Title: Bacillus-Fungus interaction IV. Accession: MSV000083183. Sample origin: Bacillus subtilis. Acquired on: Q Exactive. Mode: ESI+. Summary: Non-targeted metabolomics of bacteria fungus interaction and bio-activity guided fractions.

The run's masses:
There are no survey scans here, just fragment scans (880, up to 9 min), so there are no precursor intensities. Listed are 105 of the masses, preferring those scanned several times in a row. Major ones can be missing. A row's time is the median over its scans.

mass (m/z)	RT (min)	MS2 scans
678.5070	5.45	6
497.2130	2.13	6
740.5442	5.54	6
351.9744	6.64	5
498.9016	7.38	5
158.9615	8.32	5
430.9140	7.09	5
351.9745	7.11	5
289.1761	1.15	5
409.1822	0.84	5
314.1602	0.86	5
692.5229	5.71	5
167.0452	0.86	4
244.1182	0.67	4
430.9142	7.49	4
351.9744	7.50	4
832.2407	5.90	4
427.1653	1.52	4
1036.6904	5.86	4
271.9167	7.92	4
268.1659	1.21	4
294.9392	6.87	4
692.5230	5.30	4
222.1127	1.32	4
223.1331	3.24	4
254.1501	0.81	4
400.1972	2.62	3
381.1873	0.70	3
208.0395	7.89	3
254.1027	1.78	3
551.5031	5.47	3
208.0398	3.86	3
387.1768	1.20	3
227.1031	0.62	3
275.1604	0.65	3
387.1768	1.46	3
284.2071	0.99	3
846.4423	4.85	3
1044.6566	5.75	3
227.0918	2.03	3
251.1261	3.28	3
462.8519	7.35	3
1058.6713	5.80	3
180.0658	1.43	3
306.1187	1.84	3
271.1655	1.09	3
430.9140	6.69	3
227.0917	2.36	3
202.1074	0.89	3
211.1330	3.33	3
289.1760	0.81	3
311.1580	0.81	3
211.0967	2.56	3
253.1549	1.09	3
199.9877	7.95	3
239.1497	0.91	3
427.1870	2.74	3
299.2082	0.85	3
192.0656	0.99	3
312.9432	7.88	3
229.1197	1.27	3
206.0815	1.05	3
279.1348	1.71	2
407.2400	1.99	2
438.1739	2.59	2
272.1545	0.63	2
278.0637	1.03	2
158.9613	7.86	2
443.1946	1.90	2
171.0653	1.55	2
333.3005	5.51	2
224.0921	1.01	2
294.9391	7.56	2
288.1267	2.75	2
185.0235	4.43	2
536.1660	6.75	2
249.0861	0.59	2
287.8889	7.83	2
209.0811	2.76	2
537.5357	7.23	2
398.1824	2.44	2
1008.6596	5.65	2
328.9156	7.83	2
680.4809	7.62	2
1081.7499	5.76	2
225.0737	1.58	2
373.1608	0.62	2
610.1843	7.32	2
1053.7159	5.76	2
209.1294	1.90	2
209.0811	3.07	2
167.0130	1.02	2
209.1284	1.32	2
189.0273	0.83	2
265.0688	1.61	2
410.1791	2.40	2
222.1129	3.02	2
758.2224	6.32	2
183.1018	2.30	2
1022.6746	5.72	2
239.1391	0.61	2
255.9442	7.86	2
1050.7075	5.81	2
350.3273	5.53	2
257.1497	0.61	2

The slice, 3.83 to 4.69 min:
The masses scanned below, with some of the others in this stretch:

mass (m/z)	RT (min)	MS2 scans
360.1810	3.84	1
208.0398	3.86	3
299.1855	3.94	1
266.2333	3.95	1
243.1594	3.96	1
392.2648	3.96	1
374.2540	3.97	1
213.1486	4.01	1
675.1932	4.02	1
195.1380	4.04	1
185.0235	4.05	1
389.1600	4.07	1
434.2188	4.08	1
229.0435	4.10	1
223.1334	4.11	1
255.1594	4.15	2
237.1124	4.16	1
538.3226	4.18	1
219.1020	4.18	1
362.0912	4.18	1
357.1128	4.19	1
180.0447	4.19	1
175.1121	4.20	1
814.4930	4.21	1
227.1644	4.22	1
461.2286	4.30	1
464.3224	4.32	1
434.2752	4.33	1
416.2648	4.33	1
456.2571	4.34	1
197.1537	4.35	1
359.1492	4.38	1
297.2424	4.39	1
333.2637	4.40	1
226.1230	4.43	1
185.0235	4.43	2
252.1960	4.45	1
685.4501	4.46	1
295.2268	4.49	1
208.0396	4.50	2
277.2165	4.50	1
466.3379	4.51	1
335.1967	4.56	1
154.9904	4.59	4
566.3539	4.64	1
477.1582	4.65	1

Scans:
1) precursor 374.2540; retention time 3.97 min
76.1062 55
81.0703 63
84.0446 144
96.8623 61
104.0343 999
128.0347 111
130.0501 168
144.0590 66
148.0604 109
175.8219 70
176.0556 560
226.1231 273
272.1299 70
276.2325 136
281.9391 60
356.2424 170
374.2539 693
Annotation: Likely formula C19H35NO6 ([M+H]+, ion C19H36NO6+). Likely class: Carboxylic acids and derivatives.
Peaks:
  81.0703: C6H9+
  84.0446: C4H6NO+
  104.0343: C3H6NO3+
  128.0347: C5H6NO3+
  130.0501: C5H8NO3+
  148.0604: C5H10NO4+
  176.0556: C6H10NO5+ (C13H26O lost)
  276.2325: C18H30NO+
  356.2424: C19H34NO5+ (H2O lost)
  374.2539: C19H36NO6+ (precursor)

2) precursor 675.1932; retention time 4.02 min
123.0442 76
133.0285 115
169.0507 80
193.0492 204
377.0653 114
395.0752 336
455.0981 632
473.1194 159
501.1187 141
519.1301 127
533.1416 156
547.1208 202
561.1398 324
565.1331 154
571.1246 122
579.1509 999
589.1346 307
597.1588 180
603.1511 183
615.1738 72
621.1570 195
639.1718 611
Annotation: Likely formula C32H34O16 ([M+H]+, ion C32H35O16+).
Peaks:
  123.0442: C7H7O2+
  133.0285: C8H5O2+
  169.0507: C8H9O4+
  193.0492: C10H9O4+
  377.0653: C21H13O7+
  395.0752: C21H15O8+
  455.0981: C23H19O10+
  561.1398: C30H25O11+
  565.1331: C29H25O12+
  571.1246: C31H23O11+
  579.1509: C30H27O12+
  589.1346: C31H25O12+
  597.1588: C30H29O13+ (C2H6O3 lost)
  603.1511: C32H27O12+
  615.1738: C30H31O14+ (C2H4O2 lost)
  639.1718: C32H31O14+ (2 H2O lost)
Structure candidates for C32H34O16 [M+H]+, most likely first:
  COC(=O)C12Oc3ccc(-c4ccc5c(c4O)C(=O)C4(O)C(O)CC(C)C(O)C4(C(=O)OC)O5)c(O)c3C(=O)C1(O)C(O)CC(C)C2O, p=15%
  COC(=O)C1(C(O)C(C)CC(=O)O)CC(=O)c2c(ccc(-c3ccc(O)c4c3OC(C(=O)OC)(C(O)C(C)CC(=O)O)CC4=O)c2O)O1, p=7%
  COC(=O)C1(C(O)C(C)CC(=O)O)CC(=O)c2c(ccc(-c3ccc4c(c3O)C(=O)CC(C(=O)OC)(C(O)C(C)CC(=O)O)O4)c2O)O1, p=7%
  something else, p=71%

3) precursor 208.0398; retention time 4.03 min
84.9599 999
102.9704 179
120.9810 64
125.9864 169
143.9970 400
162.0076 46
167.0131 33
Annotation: Probably not a sample metabolite as such: calcium adduct ion, CaC7H10N3O2+.

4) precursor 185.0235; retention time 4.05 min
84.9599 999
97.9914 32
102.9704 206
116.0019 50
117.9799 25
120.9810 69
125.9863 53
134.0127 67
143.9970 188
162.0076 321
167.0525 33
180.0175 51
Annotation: Probably not a sample metabolite as such: calcium adduct ion, CaC5H9N2O3+.

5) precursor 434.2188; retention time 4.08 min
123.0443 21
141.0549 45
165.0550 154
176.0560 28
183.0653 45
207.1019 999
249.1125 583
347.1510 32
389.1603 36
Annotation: Likely formula C23H28O7 ([M+NH4]+, ion C23H32NO7+).
Peaks:
  141.0549: C7H9O3+
  165.0550: C9H9O3+
  183.0653: C9H11O4+
  207.1019: C12H15O3+
  249.1125: C14H17O4+ (C9H15NO3 lost)

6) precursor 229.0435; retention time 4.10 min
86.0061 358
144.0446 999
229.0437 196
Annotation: [M+H]+ of C12H8N2OS, probably Indothiazinone, O=C(c1nccs1)c1c[nH]c2ccccc12. Likely class: Indoles and derivatives.
Peaks:
  86.0061: C3H4NS+ (C9H5NO lost)
  144.0446: C9H6NO+ from *C(=O)c1c[nH]c2ccccc12
  229.0437: C12H9N2OS+ (precursor)
Structure candidates for C12H8N2OS [M+H]+, most likely first:
  Indothiazinone, O=C(c1nccs1)c1c[nH]c2ccccc12, p=80%
  something else, p=20%

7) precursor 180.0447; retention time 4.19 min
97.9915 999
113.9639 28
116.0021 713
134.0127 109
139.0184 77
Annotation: Probably not a sample metabolite as such: calcium adduct ion, CaC6H10N3O+.

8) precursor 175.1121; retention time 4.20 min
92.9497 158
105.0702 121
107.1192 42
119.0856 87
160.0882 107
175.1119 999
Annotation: Likely formula C12H14O ([M+H]+, ion C12H15O+).
Peaks:
  105.0702: C8H9+ (C4H6O lost)
  119.0856: C9H11+ (C3H4O lost)
  160.0882: C11H12O+•
  175.1119: C12H15O+ (precursor)
Structure candidates for C12H14O [M+H]+, most likely first:
  5,8-dimethyl-3,4-dihydro-1H-naphthalen-2-one, Cc1ccc(C)c2c1CCC(=O)C2, p=13%
  4,7-dimethyl-3,4-dihydro-1H-naphthalen-2-one, Cc1ccc2c(c1)CC(=O)CC2C, p=4%
  5,8-dimethyl-3,4-dihydro-2H-naphthalen-1-one, Cc1ccc(C)c2c1CCCC2=O, p=3%
  6,7-dimethyl-3,4-dihydro-2H-naphthalen-1-one, Cc1cc2c(cc1C)C(=O)CCC2, p=3%
  something else, p=77%

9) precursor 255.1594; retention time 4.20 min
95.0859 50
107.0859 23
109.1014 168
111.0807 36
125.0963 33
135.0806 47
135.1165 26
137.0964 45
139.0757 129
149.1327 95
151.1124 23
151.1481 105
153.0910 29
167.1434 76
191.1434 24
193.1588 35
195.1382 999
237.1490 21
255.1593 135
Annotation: Composition C14H23O4+; not identified further.
Peaks:
  95.0859: C7H11+ (C7H12O4 lost)
  109.1014: C8H13+ (C6H10O4 lost)
  135.0806: C9H11O+ (C5H12O3 lost)
  137.0964: C9H13O+ (C5H10O3 lost)
  139.0757: C8H11O2+ (C6H12O2 lost)
  149.1327: C11H17+ (C3H6O4 lost)
  151.1481: C11H19+ (C3H4O4 lost)
  167.1434: C11H19O+ (C3H4O3 lost)
  195.1382: C12H19O2+ (C2H4O2 lost)
  255.1593: C14H23O4+ (precursor)

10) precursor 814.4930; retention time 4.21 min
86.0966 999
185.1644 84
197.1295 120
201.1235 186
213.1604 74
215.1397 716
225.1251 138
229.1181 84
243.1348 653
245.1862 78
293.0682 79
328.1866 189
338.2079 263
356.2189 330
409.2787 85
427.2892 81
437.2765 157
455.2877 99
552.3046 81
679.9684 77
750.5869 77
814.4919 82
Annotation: [M+H]+ of C38H67N7O12; a weak lead is CC(C)CC(NC(=O)C(CC(C)C)NC(=O)C(CC(=O)O)NC(=O)C(NC(=O)C(CC(C)C)NC(=O)C(CC(C)C)NC(=O)C(N)CCC(=O)O)C(C)C)C(=O)O or something close to it. Likely class: Carboxylic acids and derivatives.
Peaks:
  86.0966: C5H12N+
  185.1644: C10H21N2O+
  197.1295: C10H17N2O2+
  201.1235: C9H17N2O3+
  213.1604: C11H21N2O2+
  215.1397: C10H19N2O3+
  229.1181: C10H17N2O4+
  245.1862: C12H25N2O3+
  328.1866: C15H26N3O5+
  455.2877: C22H39N4O6+
  552.3046: C26H42N5O8+
  814.4919: C38H68N7O12+ (precursor)
Structure candidates for C38H67N7O12 [M+H]+, most likely first:
  CC(C)CC(NC(=O)C(CC(C)C)NC(=O)C(CC(=O)O)NC(=O)C(NC(=O)C(CC(C)C)NC(=O)C(CC(C)C)NC(=O)C(N)CCC(=O)O)C(C)C)C(=O)O, p=41%
  CC(C)CC(NC(=O)C(CC(=O)O)NC(=O)C(CC(C)C)NC(=O)C(NC(=O)C(CC(C)C)NC(=O)C(CC(C)C)NC(=O)C(N)CCC(=O)O)C(C)C)C(=O)O, p=4%
  something else, p=55%

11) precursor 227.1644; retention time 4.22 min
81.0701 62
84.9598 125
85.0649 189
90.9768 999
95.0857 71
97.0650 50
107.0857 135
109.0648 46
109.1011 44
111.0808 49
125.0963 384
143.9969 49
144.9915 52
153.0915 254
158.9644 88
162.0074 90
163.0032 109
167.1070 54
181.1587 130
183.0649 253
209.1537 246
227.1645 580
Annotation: Likely formula C13H22O3 ([M+H]+, ion C13H23O3+).

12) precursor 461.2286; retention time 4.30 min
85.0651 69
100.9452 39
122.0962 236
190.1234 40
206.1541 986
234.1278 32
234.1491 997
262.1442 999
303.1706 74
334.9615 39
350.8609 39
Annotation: Formula candidates: C24H33N2O7+ 0.64. If C24H33N2O7+: fragment formulas: 303.1706 C17H23N2O3+, 262.1442 C15H20NO3+, 234.1491 C14H20NO2+, 206.1541 C13H20NO+, 190.1234 C12H16NO+, 122.0962 C8H12N+, 85.0651 C5H9O+.

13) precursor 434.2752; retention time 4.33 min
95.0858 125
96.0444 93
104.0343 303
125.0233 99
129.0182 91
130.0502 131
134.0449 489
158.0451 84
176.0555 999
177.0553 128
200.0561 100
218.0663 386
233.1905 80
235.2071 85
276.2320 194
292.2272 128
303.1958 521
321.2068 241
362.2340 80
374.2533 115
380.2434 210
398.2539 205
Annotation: Likely formula C21H39NO8 ([M+H]+, ion C21H40NO8+).
Peaks:
  95.0858: C7H11+
  96.0444: C5H6NO+
  104.0343: C3H6NO3+
  125.0233: C6H5O3+
  129.0182: C5H5O4+
  130.0502: C5H8NO3+
  134.0449: C4H8NO4+
  158.0451: C6H8NO4+
  176.0555: C6H10NO5+
  177.0553: C10H9O3+
  200.0561: C8H10NO5+
  218.0663: C8H12NO6+
  233.1905: C16H25O+
  276.2320: C18H30NO+
  292.2272: C18H30NO2+
  303.1958: C19H27O3+
  321.2068: C19H29O4+
  362.2340: C21H32NO4+
  374.2533: C19H36NO6+ (C2H4O2 lost)
  380.2434: C21H34NO5+ (3 H2O lost)
  398.2539: C21H36NO6+ (2 H2O lost)

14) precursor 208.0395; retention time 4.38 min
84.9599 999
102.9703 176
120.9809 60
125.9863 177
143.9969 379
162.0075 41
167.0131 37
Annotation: Probably not a sample metabolite as such: calcium adduct ion, CaC7H10N3O2+.

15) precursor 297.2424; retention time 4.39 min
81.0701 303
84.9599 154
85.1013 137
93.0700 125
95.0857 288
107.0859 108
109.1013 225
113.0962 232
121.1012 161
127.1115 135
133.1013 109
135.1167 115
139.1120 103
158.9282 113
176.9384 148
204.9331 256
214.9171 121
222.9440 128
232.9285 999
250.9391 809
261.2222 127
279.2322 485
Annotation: Composition C18H33O3+; not identified further.

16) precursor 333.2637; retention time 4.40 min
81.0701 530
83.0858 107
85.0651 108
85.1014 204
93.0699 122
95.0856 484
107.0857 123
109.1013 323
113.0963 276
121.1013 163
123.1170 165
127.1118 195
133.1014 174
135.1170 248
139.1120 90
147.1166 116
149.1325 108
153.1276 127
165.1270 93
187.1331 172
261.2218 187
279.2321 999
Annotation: Likely formula C18H36O5 ([M+H]+, ion C18H37O5+). Likely class: Fatty Acyls.
Peaks:
  81.0701: C6H9+
  83.0858: C6H11+
  85.0651: C5H9O+
  85.1014: C6H13+
  93.0699: C7H9+
  95.0856: C7H11+
  107.0857: C8H11+
  109.1013: C8H13+
  113.0963: C7H13O+
  121.1013: C9H13+
  123.1170: C9H15+
  127.1118: C8H15O+
  133.1014: C10H13+
  135.1170: C10H15+
  139.1120: C9H15O+
  147.1166: C11H15+
  149.1325: C11H17+
  153.1276: C10H17O+
  165.1270: C11H17O+
  187.1331: C10H19O3+ (C8H18O2 lost)
  261.2218: C18H29O+
  279.2321: C18H31O2+ (3 H2O lost)
Structure candidates for C18H36O5 [M+H]+, most likely first:
  9,11,12-trihydroxyoctadecanoic acid, CCCCCCC(O)C(O)CC(O)CCCCCCCC(=O)O, p=9%
  10,11,12-trihydroxyoctadecanoic acid, CCCCCCC(O)C(O)C(O)CCCCCCCCC(=O)O, p=6%
  9,10,12-trihydroxyoctadecanoic acid, CCCCCCC(O)CC(O)C(O)CCCCCCCC(=O)O, p=5%
  something else, p=80%

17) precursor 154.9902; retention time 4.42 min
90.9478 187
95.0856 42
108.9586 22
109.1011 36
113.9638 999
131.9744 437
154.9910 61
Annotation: Probably not a sample metabolite as such: iron adduct ion, FeC4H7N2O+.

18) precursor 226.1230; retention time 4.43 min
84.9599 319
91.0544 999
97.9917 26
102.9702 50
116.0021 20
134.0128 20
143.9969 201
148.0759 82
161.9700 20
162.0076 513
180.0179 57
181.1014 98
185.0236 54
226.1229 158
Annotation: Ion formula probably C15H16NO+.

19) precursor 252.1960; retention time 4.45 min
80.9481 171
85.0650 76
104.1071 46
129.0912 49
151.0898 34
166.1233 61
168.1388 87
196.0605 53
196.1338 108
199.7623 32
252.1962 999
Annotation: Ion formula probably C15H26NO2+.
Peaks:
  85.0650: C5H9O+ (C10H17NO lost)
  104.1071: C5H14NO+ (C10H12O lost)
  129.0912: C7H13O2+ (C8H13N lost)
  166.1233: C10H16NO+ (C5H10O lost)
  168.1388: C10H18NO+ (C5H8O lost)
  196.1338: C11H18NO2+ (C4H8 lost)
  252.1962: C15H26NO2+ (precursor)

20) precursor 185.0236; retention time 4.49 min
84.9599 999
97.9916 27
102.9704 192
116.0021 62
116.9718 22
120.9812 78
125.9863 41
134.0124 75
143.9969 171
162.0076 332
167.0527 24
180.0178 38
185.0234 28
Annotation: Probably not a sample metabolite as such: calcium adduct ion, CaC5H9N2O3+.

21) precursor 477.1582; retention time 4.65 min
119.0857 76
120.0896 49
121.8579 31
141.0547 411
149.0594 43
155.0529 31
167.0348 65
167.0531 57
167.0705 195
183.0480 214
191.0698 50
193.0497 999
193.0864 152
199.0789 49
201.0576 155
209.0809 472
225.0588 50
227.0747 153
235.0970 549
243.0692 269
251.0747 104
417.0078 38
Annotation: Formula candidates: C24H29O8S+ 0.45. Low-mass fragments fit 141.0547 C7H9O3+, 119.0857 C9H11+.

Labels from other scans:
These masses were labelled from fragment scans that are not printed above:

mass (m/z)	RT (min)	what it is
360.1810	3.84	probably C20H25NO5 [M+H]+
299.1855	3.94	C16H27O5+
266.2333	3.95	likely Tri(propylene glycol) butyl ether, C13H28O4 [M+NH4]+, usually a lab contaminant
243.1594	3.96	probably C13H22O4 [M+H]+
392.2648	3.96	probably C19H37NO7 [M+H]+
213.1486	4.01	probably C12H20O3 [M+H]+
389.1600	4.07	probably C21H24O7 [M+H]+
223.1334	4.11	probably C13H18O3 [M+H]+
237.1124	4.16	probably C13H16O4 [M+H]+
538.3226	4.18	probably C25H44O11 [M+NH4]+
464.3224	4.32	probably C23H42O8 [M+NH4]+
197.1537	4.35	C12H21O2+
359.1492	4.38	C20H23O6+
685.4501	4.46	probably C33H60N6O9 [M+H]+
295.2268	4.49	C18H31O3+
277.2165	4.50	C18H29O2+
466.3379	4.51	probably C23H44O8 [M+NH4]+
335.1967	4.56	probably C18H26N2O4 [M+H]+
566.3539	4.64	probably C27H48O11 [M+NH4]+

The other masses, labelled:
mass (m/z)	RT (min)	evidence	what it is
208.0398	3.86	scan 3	probably a calcium adduct ion
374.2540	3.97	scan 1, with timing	probably [M+H-H2O]+ of the molecule that gives 392.2648 (C19H37NO7)
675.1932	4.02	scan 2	probably C32H34O16 [M+H]+
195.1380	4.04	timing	probably [M+H-H2O]+ of the molecule that gives 213.1486 (C12H20O3)
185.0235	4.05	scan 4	probably a calcium adduct ion
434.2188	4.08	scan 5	probably C23H28O7 [M+NH4]+
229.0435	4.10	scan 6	likely Indothiazinone, C12H8N2OS [M+H]+
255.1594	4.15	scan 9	C14H23O4+
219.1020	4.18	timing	probably [M+H-H2O]+ of the molecule that gives 237.1124 (C13H16O4)
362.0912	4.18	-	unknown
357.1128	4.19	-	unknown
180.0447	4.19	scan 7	probably a calcium adduct ion
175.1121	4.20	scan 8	probably C12H14O [M+H]+
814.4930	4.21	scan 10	tentatively CC(C)CC(NC(=O)C(CC(C)C)NC(=O)C(CC(=O)O)NC(=O)C(NC(=O)C(CC(C)C)NC(=O)C(CC(C)C)NC(=O)C(N)CCC(=O)O)C(C)C)C(=O)O or an isomer, C38H67N7O12 [M+H]+
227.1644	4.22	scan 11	probably C13H22O3 [M+H]+
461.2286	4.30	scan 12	unknown
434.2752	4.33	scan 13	probably C21H39NO8 [M+H]+
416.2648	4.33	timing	probably [M+H-H2O]+ of the molecule that gives 434.2752 (C21H39NO8)
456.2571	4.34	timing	probably [M+Na]+ of the molecule that gives 434.2752 (C21H39NO8)
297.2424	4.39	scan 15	probably C18H33O3+
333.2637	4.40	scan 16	probably C18H36O5 [M+H]+
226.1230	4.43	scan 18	tentatively C15H16NO+
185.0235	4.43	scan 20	probably a calcium adduct ion
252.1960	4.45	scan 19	tentatively C15H26NO2+
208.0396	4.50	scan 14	probably a calcium adduct ion
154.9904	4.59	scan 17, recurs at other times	probably an iron adduct ion (perhaps background, or a peak's tail)
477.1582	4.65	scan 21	unknown

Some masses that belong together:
- At 3.96 min, 2 masses probably come from one molecule, C19H37NO7: 392.2648 [M+H]+ and 374.2540 [M+H-H2O]+.
- At 4.01 min, 2 masses probably come from one molecule, C12H20O3: 213.1486 [M+H]+ and 195.1380 [M+H-H2O]+.
- At 4.16 min, 2 masses probably come from one molecule, C13H16O4: 237.1124 [M+H]+ and 219.1020 [M+H-H2O]+.
- At 4.33 min, 3 masses probably come from one molecule, C21H39NO8: 434.2752 [M+H]+, 456.2571 [M+Na]+ and 416.2648 [M+H-H2O]+.